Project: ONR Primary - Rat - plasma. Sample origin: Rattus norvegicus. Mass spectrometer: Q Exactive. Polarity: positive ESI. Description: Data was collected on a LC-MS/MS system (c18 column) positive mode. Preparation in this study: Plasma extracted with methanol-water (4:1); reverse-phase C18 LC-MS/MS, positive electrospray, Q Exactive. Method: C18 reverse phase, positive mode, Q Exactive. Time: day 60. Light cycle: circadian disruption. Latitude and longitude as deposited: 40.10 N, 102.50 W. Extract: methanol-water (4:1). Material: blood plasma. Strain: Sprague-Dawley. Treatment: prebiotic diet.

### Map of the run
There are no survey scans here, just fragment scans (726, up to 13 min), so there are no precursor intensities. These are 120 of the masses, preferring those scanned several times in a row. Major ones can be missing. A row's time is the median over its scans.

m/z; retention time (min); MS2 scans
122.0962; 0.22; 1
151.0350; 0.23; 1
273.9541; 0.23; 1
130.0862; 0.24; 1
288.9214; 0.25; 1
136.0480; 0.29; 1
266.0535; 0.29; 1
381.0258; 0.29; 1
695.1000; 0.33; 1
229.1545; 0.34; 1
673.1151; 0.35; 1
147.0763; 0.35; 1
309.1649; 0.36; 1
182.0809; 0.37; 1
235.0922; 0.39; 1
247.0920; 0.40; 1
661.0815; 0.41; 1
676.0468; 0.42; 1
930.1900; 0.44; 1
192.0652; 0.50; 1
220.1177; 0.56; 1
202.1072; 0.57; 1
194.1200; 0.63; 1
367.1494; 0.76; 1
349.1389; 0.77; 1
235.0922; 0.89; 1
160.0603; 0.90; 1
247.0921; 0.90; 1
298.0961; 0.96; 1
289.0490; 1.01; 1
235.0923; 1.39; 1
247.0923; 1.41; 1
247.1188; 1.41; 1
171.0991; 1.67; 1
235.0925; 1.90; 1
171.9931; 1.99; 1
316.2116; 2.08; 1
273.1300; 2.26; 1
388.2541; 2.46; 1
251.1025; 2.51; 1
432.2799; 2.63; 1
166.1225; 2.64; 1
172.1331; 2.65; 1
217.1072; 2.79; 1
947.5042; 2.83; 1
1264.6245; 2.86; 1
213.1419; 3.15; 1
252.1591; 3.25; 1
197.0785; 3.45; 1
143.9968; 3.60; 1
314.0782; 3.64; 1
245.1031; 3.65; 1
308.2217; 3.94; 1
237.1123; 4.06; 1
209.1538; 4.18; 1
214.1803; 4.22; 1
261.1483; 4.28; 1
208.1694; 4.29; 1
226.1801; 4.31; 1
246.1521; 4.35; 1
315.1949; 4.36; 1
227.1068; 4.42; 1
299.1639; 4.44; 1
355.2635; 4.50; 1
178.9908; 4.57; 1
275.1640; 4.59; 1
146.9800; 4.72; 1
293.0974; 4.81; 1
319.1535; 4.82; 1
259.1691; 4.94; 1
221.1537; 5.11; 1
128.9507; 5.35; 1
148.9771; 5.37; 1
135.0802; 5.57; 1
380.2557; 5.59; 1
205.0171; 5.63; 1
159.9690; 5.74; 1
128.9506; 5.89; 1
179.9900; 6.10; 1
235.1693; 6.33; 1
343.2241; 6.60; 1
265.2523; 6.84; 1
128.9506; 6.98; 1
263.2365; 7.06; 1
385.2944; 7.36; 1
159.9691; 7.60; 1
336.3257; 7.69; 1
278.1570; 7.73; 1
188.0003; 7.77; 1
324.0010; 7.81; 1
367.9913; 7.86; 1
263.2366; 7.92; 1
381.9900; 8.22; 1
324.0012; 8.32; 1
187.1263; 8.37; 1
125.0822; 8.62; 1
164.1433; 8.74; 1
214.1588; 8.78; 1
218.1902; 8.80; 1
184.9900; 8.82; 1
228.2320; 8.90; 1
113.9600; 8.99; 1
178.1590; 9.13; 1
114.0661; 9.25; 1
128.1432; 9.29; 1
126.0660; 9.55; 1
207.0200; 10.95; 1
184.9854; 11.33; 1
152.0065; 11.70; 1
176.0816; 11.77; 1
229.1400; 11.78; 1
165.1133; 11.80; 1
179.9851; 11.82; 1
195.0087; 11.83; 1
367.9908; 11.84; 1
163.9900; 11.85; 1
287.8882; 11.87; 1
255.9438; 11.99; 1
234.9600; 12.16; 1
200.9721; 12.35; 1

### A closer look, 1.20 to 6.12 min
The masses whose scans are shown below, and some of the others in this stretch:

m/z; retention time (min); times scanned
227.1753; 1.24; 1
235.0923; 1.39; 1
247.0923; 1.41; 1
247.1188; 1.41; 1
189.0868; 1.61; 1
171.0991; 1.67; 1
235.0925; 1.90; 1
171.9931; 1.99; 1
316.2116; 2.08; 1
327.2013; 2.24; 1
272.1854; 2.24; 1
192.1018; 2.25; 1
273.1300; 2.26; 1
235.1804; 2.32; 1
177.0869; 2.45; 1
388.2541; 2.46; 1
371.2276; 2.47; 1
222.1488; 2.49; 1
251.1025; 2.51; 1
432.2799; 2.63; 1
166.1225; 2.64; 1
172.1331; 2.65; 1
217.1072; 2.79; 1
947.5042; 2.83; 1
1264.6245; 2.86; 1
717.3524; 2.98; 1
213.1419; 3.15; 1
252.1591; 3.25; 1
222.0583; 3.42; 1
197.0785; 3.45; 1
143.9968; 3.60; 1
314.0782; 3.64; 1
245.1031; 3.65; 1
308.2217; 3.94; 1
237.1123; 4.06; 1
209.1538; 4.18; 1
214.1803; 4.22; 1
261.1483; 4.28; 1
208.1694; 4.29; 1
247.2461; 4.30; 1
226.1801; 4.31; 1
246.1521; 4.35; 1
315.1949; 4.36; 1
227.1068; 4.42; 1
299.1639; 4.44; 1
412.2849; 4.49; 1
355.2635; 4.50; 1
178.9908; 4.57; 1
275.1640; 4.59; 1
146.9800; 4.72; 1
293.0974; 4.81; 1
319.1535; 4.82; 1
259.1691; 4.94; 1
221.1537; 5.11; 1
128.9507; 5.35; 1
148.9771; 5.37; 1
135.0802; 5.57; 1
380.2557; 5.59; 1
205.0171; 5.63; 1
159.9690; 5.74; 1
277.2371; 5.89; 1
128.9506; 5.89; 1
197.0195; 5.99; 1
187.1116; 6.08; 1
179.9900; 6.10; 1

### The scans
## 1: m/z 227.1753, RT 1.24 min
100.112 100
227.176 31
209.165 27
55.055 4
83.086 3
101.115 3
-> Composition C12H23N2O2+; not identified further.
Fragment ions: 100.112 C6H14N+; 209.165 C12H21N2O+ (H2O lost); 227.176 C12H23N2O2+ (precursor)

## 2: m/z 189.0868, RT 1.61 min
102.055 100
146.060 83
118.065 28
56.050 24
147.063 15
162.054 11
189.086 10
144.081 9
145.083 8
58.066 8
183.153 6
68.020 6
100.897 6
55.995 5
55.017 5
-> Composition C7H13N2O4+; not identified further. A better scan would help confirm this.

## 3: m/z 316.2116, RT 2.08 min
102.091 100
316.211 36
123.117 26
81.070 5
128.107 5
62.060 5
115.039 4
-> C16H30NO5+; most likely C16H29NO5 as [M+H]+. No structure assigned. Likely class: Fatty Acyls.
Fragment ions: 62.060 C2H8NO+; 81.070 C6H9+; 102.091 C5H12NO+; 115.039 C5H7O3+; 123.117 C9H15+; 128.107 C7H14NO+; 316.211 C16H30NO5+ (precursor)
Structure candidates for C16H29NO5 [M+H]+, most likely first: COC(=O)CCC(=O)OCCN1C(C)(C)CC(O)CC1(C)C: 11%; CC1(C)CC(OC(=O)CCCC(=O)O)CC(C)(C)N1CCO (in silico): 3%; COC(=O)CCC(=O)OC1CC(C)(C)N(CCO)C(C)(C)C1 (in silico): 3%; not listed: 83%

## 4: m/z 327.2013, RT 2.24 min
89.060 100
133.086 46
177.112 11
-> Best structure, with high confidence: heptaethylene glycol, OCCOCCOCCOCCOCCOCCOCCO (C14H30O8, [M+H]+). Likely class: Organooxygen compounds.
Fragment ions: 89.060 C4H9O2+; 133.086 C6H13O3+; 177.112 C8H17O4+
Structure candidates for C14H30O8 [M+H]+, most likely first: heptaethylene glycol, OCCOCCOCCOCCOCCOCCOCCO: 97%; not listed: 3%

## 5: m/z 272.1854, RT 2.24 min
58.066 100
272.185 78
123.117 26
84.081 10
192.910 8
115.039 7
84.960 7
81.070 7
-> C14H26NO4+; most likely C14H25NO4 as [M+H]+. No structure assigned. Likely class: Fatty Acyls.
Fragment ions: 58.066 C3H8N+; 81.070 C6H9+; 84.081 C5H10N+; 115.039 C5H7O3+; 123.117 C9H15+; 272.185 C14H26NO4+ (precursor)
Structure candidates for C14H25NO4 [M+H]+, most likely first: COC(=O)CCC(=O)OC1CC(C)(C)NC(C)(C)C1: 25%; CC1(C)CC(OC(=O)CCCC(=O)O)CC(C)(C)N1: 23%; CC(CC(=O)OC1CC(C)(C)NC(C)(C)C1)C(=O)O: 4%; not listed: 48%

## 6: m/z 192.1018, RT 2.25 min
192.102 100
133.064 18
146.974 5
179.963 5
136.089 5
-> Composition C11H14NO2+; not identified further.
Fragment ions: 133.064 C9H9O+ (C2H5NO lost); 136.089 C9H12O+•; 192.102 C11H14NO2+ (precursor)

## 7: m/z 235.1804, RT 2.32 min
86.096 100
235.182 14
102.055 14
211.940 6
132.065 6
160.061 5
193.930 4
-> C14H23N2O+; most likely C14H22N2O as [M+H]+. No structure assigned. Likely class: Benzene and substituted derivatives.
Fragment ions: 86.096 C5H12N+; 235.182 C14H23N2O+ (precursor)

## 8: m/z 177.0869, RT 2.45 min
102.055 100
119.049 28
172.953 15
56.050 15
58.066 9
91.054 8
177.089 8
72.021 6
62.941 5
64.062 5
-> Likely Ethylenediaminediacetic acid, O=C(O)CNCCNCC(=O)O (C6H12N2O4, [M+H]+). Likely class: Carboxylic acids and derivatives.
Fragment ions: 56.050 C3H6N+; 58.066 C3H8N+; 102.055 C4H8NO2+ (C2H5NO2 lost); 177.089 C6H13N2O4+ (precursor)
Structure candidates for C6H12N2O4 [M+H]+, most likely first: Ethylenediaminediacetic acid, O=C(O)CNCCNCC(=O)O: 82%; not listed: 18%

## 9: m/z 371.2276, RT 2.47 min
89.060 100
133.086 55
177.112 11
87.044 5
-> Best structure, with high confidence: Octaethylene glycol, OCCOCCOCCOCCOCCOCCOCCOCCO (C16H34O9, [M+H]+). Likely class: Organooxygen compounds.
Fragment ions: 87.044 C4H7O2+; 89.060 C4H9O2+; 133.086 C6H13O3+; 177.112 C8H17O4+
Structure candidates for C16H34O9 [M+H]+, most likely first: Octaethylene glycol, OCCOCCOCCOCCOCCOCCOCCOCCO: 92%; not listed: 8%

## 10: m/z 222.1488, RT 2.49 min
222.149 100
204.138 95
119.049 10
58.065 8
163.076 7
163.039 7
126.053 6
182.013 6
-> Composition C13H20NO2+; not identified further.
Fragment ions: 58.065 C3H8N+; 119.049 C8H7O+; 163.076 C10H11O2+ (C3H9N lost); 204.138 C13H18NO+ (H2O lost); 222.149 C13H20NO2+ (precursor)

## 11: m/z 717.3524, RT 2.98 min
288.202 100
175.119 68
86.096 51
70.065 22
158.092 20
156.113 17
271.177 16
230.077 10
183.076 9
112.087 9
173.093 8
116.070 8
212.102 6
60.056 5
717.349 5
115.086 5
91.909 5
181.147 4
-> Low-mass fragments fit 158.092 C6H12N3O2+, 156.113 C7H14N3O+, 116.070 C5H10NO2+, 112.087 C5H10N3+, 86.096 C5H12N+, 70.065 C4H8N+. Often a marker: 86.096 (leucine or isoleucine immonium), 70.065 (proline immonium); isomers are possible. Formula: undetermined. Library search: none.

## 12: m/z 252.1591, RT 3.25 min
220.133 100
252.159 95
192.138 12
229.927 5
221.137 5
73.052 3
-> C14H22NO3+; most likely C14H21NO3 as [M+H]+. No structure assigned.
Fragment ions: 192.138 C12H18NO+ (C2H4O2 lost); 220.133 C13H18NO2+ (CH4O lost); 252.159 C14H22NO3+ (precursor)
Structure candidates for C14H21NO3 [M+H]+, most likely first: COC(=O)CCCCC1=CC(=O)CC2CCCN12: 4%; COC(=O)C1C(=O)C=C(N2CCCC2)CC1(C)C: 4%; COC(=O)CC12CCCN3CCC(C(=O)CC1)C32: 3%; COC(=O)C1C(=O)C=C(N2CCCCC2)CC1C (in silico): 3%; not listed: 86%

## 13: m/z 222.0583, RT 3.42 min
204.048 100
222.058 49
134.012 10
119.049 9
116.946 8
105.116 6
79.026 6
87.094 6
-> C11H12NO2S+; most likely C11H11NO2S as [M+H]+. No structure assigned.
Fragment ions: 119.049 C8H7O+; 204.048 C11H10NOS+ (H2O lost); 222.058 C11H12NO2S+ (precursor)
Structure candidates for C11H11NO2S [M+H]+, most likely first: [2-(4-methoxyphenyl)-1,3-thiazol-4-yl]methanol, COc1ccc(-c2nc(CO)cs2)cc1: 11%; not listed: 89%

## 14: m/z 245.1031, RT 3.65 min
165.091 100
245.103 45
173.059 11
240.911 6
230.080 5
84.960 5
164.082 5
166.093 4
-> Candidate ion formulas, none certain: C12H13N4O2+, score 0.78. If right, neutral C12H12N4O2, [M+H]+. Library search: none.

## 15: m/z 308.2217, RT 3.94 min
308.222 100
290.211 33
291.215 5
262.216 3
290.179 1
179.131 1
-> Composition C18H30NO3+; not identified further. A better scan would help confirm this.
Fragment ions: 262.216 C17H28NO+ (CH2O2 lost); 290.211 C18H28NO2+ (H2O lost); 308.222 C18H30NO3+ (precursor)
Structure candidates for C18H29NO3 [M+H]+, most likely first: O=C(O)CC1(CN2CC3(CCCCC3)CC2=O)CCCCC1: 15%; not listed: 85%

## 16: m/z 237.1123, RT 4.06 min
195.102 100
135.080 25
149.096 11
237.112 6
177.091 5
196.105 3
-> C13H17O4+; most likely C13H16O4 as [M+H]+. No structure assigned.
Fragment ions: 135.080 C9H11O+; 149.096 C10H13O+ (C3H4O3 lost); 177.091 C11H13O2+ (C2H4O2 lost); 195.102 C11H15O3+ (C2H2O lost); 237.112 C13H17O4+ (precursor)

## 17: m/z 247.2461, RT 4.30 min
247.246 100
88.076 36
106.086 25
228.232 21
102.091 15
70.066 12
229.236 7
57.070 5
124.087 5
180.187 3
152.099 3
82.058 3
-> Formula: undetermined. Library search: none.

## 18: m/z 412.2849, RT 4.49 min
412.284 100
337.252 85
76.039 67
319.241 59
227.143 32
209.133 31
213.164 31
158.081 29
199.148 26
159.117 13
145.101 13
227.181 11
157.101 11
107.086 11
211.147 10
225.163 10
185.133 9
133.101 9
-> C26H38NO3+; most likely C26H41NO5 as [M+H-2H2O]+. No structure assigned. Likely class: Steroids and steroid derivatives.
Fragment ions: 76.039 C2H6NO2+; 107.086 C8H11+; 133.101 C10H13+; 145.101 C11H13+; 157.101 C12H13+; 158.081 C7H12NO3+; 159.117 C12H15+; 185.133 C14H17+; 199.148 C15H19+; 209.133 C16H17+; 211.147 C16H19+; 213.164 C16H21+; 225.163 C17H21+; 227.143 C16H19O+; 319.241 C24H31+ (C2H7NO3 lost); 337.252 C24H33O+ (C2H5NO2 lost); 412.284 C26H38NO3+ (precursor)

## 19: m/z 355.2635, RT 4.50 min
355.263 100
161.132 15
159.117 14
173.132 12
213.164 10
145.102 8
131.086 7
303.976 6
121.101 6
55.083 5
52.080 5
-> Ion formula probably C24H35O2+.
Fragment ions: 121.101 C9H13+; 131.086 C10H11+; 145.102 C11H13+; 159.117 C12H15+; 161.132 C12H17+; 173.132 C13H17+; 213.164 C16H21+; 355.263 C24H35O2+ (precursor)

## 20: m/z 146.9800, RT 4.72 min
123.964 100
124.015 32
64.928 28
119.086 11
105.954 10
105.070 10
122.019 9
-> Formula: undetermined. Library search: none.

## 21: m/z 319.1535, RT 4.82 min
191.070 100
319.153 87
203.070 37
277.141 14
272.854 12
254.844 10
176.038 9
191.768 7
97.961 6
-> Composition C18H23O5+; not identified further. A better scan would help confirm this.
Fragment ions: 191.070 C11H11O3+; 203.070 C12H11O3+; 319.153 C18H23O5+ (precursor)

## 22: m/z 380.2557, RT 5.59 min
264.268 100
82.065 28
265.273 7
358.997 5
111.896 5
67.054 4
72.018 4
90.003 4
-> Low-mass fragments fit 82.065 C5H8N+. Formula: undetermined. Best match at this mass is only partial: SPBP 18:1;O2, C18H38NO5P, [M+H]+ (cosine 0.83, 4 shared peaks).

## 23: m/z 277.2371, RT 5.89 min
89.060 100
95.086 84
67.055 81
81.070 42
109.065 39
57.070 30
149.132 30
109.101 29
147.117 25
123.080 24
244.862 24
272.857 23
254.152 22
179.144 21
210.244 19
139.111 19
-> Ion formula probably C15H33O4+.
Fragment ions: 57.070 C4H9+; 67.055 C5H7+; 81.070 C6H9+; 95.086 C7H11+; 109.065 C7H9O+; 109.101 C8H13+; 123.080 C8H11O+; 147.117 C11H15+; 149.132 C11H17+; 179.144 C12H19O+

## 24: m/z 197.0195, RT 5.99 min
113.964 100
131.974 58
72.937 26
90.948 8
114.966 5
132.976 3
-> Reads as inorganic or metal-containing ion.

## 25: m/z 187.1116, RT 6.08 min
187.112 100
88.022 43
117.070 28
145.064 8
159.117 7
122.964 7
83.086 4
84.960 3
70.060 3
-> Composition C13H15O+; not identified further.

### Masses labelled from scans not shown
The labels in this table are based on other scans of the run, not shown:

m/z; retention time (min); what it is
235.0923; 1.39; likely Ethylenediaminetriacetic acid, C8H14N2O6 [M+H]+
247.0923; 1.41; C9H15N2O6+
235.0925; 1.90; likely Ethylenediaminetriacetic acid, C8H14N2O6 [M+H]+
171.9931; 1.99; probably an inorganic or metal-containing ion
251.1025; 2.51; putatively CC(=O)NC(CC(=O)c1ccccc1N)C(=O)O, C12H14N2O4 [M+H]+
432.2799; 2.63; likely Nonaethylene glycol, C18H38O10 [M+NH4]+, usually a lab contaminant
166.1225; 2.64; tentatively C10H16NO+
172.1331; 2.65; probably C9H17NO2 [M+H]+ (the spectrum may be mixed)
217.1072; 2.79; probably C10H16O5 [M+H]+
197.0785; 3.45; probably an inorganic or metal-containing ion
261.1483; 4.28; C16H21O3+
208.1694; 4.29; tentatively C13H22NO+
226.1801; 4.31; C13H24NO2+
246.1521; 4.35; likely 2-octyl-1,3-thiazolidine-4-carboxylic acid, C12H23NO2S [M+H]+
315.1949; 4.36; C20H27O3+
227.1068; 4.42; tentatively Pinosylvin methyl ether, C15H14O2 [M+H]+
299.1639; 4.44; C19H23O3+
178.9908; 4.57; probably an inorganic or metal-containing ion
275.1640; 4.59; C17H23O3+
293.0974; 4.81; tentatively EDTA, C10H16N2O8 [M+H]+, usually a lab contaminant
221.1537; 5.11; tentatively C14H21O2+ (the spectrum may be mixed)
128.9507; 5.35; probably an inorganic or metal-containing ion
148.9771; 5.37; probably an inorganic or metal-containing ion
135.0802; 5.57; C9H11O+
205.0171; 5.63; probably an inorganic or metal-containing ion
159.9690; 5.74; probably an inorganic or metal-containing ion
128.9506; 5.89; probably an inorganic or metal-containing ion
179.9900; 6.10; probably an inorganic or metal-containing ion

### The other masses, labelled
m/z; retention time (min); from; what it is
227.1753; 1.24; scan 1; C12H23N2O2+
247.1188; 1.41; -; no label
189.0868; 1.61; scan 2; probably C7H13N2O4+
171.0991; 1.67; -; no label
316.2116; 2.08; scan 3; probably C16H29NO5 [M+H]+
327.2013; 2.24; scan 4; heptaethylene glycol, C14H30O8 [M+H]+, usually a lab contaminant
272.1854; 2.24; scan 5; probably C14H25NO4 [M+H]+
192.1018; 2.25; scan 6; C11H14NO2+
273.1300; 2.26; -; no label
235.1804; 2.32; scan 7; probably C14H22N2O [M+H]+
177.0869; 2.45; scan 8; likely Ethylenediaminediacetic acid, C6H12N2O4 [M+H]+
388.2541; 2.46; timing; probably [M+NH4]+ of the molecule that gives 371.2276 (Octaethylene glycol), usually a lab contaminant
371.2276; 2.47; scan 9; Octaethylene glycol, C16H34O9 [M+H]+, usually a lab contaminant
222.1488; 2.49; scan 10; C13H20NO2+
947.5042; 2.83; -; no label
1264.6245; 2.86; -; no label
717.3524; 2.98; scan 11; no label
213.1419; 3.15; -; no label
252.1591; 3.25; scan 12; probably C14H21NO3 [M+H]+
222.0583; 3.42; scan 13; probably C11H11NO2S [M+H]+
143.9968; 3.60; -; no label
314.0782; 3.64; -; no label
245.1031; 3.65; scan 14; no label
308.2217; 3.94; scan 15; probably C18H30NO3+
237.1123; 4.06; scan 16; probably C13H16O4 [M+H]+
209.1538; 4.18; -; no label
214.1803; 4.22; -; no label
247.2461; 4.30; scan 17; no label
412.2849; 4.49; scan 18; probably C26H41NO5 [M+H-2H2O]+
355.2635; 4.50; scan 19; tentatively C24H35O2+
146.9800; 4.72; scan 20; no label
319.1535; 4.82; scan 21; probably C18H23O5+
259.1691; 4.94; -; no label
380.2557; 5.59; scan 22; no label
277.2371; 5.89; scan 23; tentatively C15H33O4+
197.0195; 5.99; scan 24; probably an inorganic or metal-containing ion
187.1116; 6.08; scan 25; probably C13H15O+

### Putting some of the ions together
- At 2.47 min, 2 masses probably come from one molecule, Octaethylene glycol (C16H34O9), usually a lab contaminant: 371.2276 [M+H]+ and 388.2541 [M+NH4]+.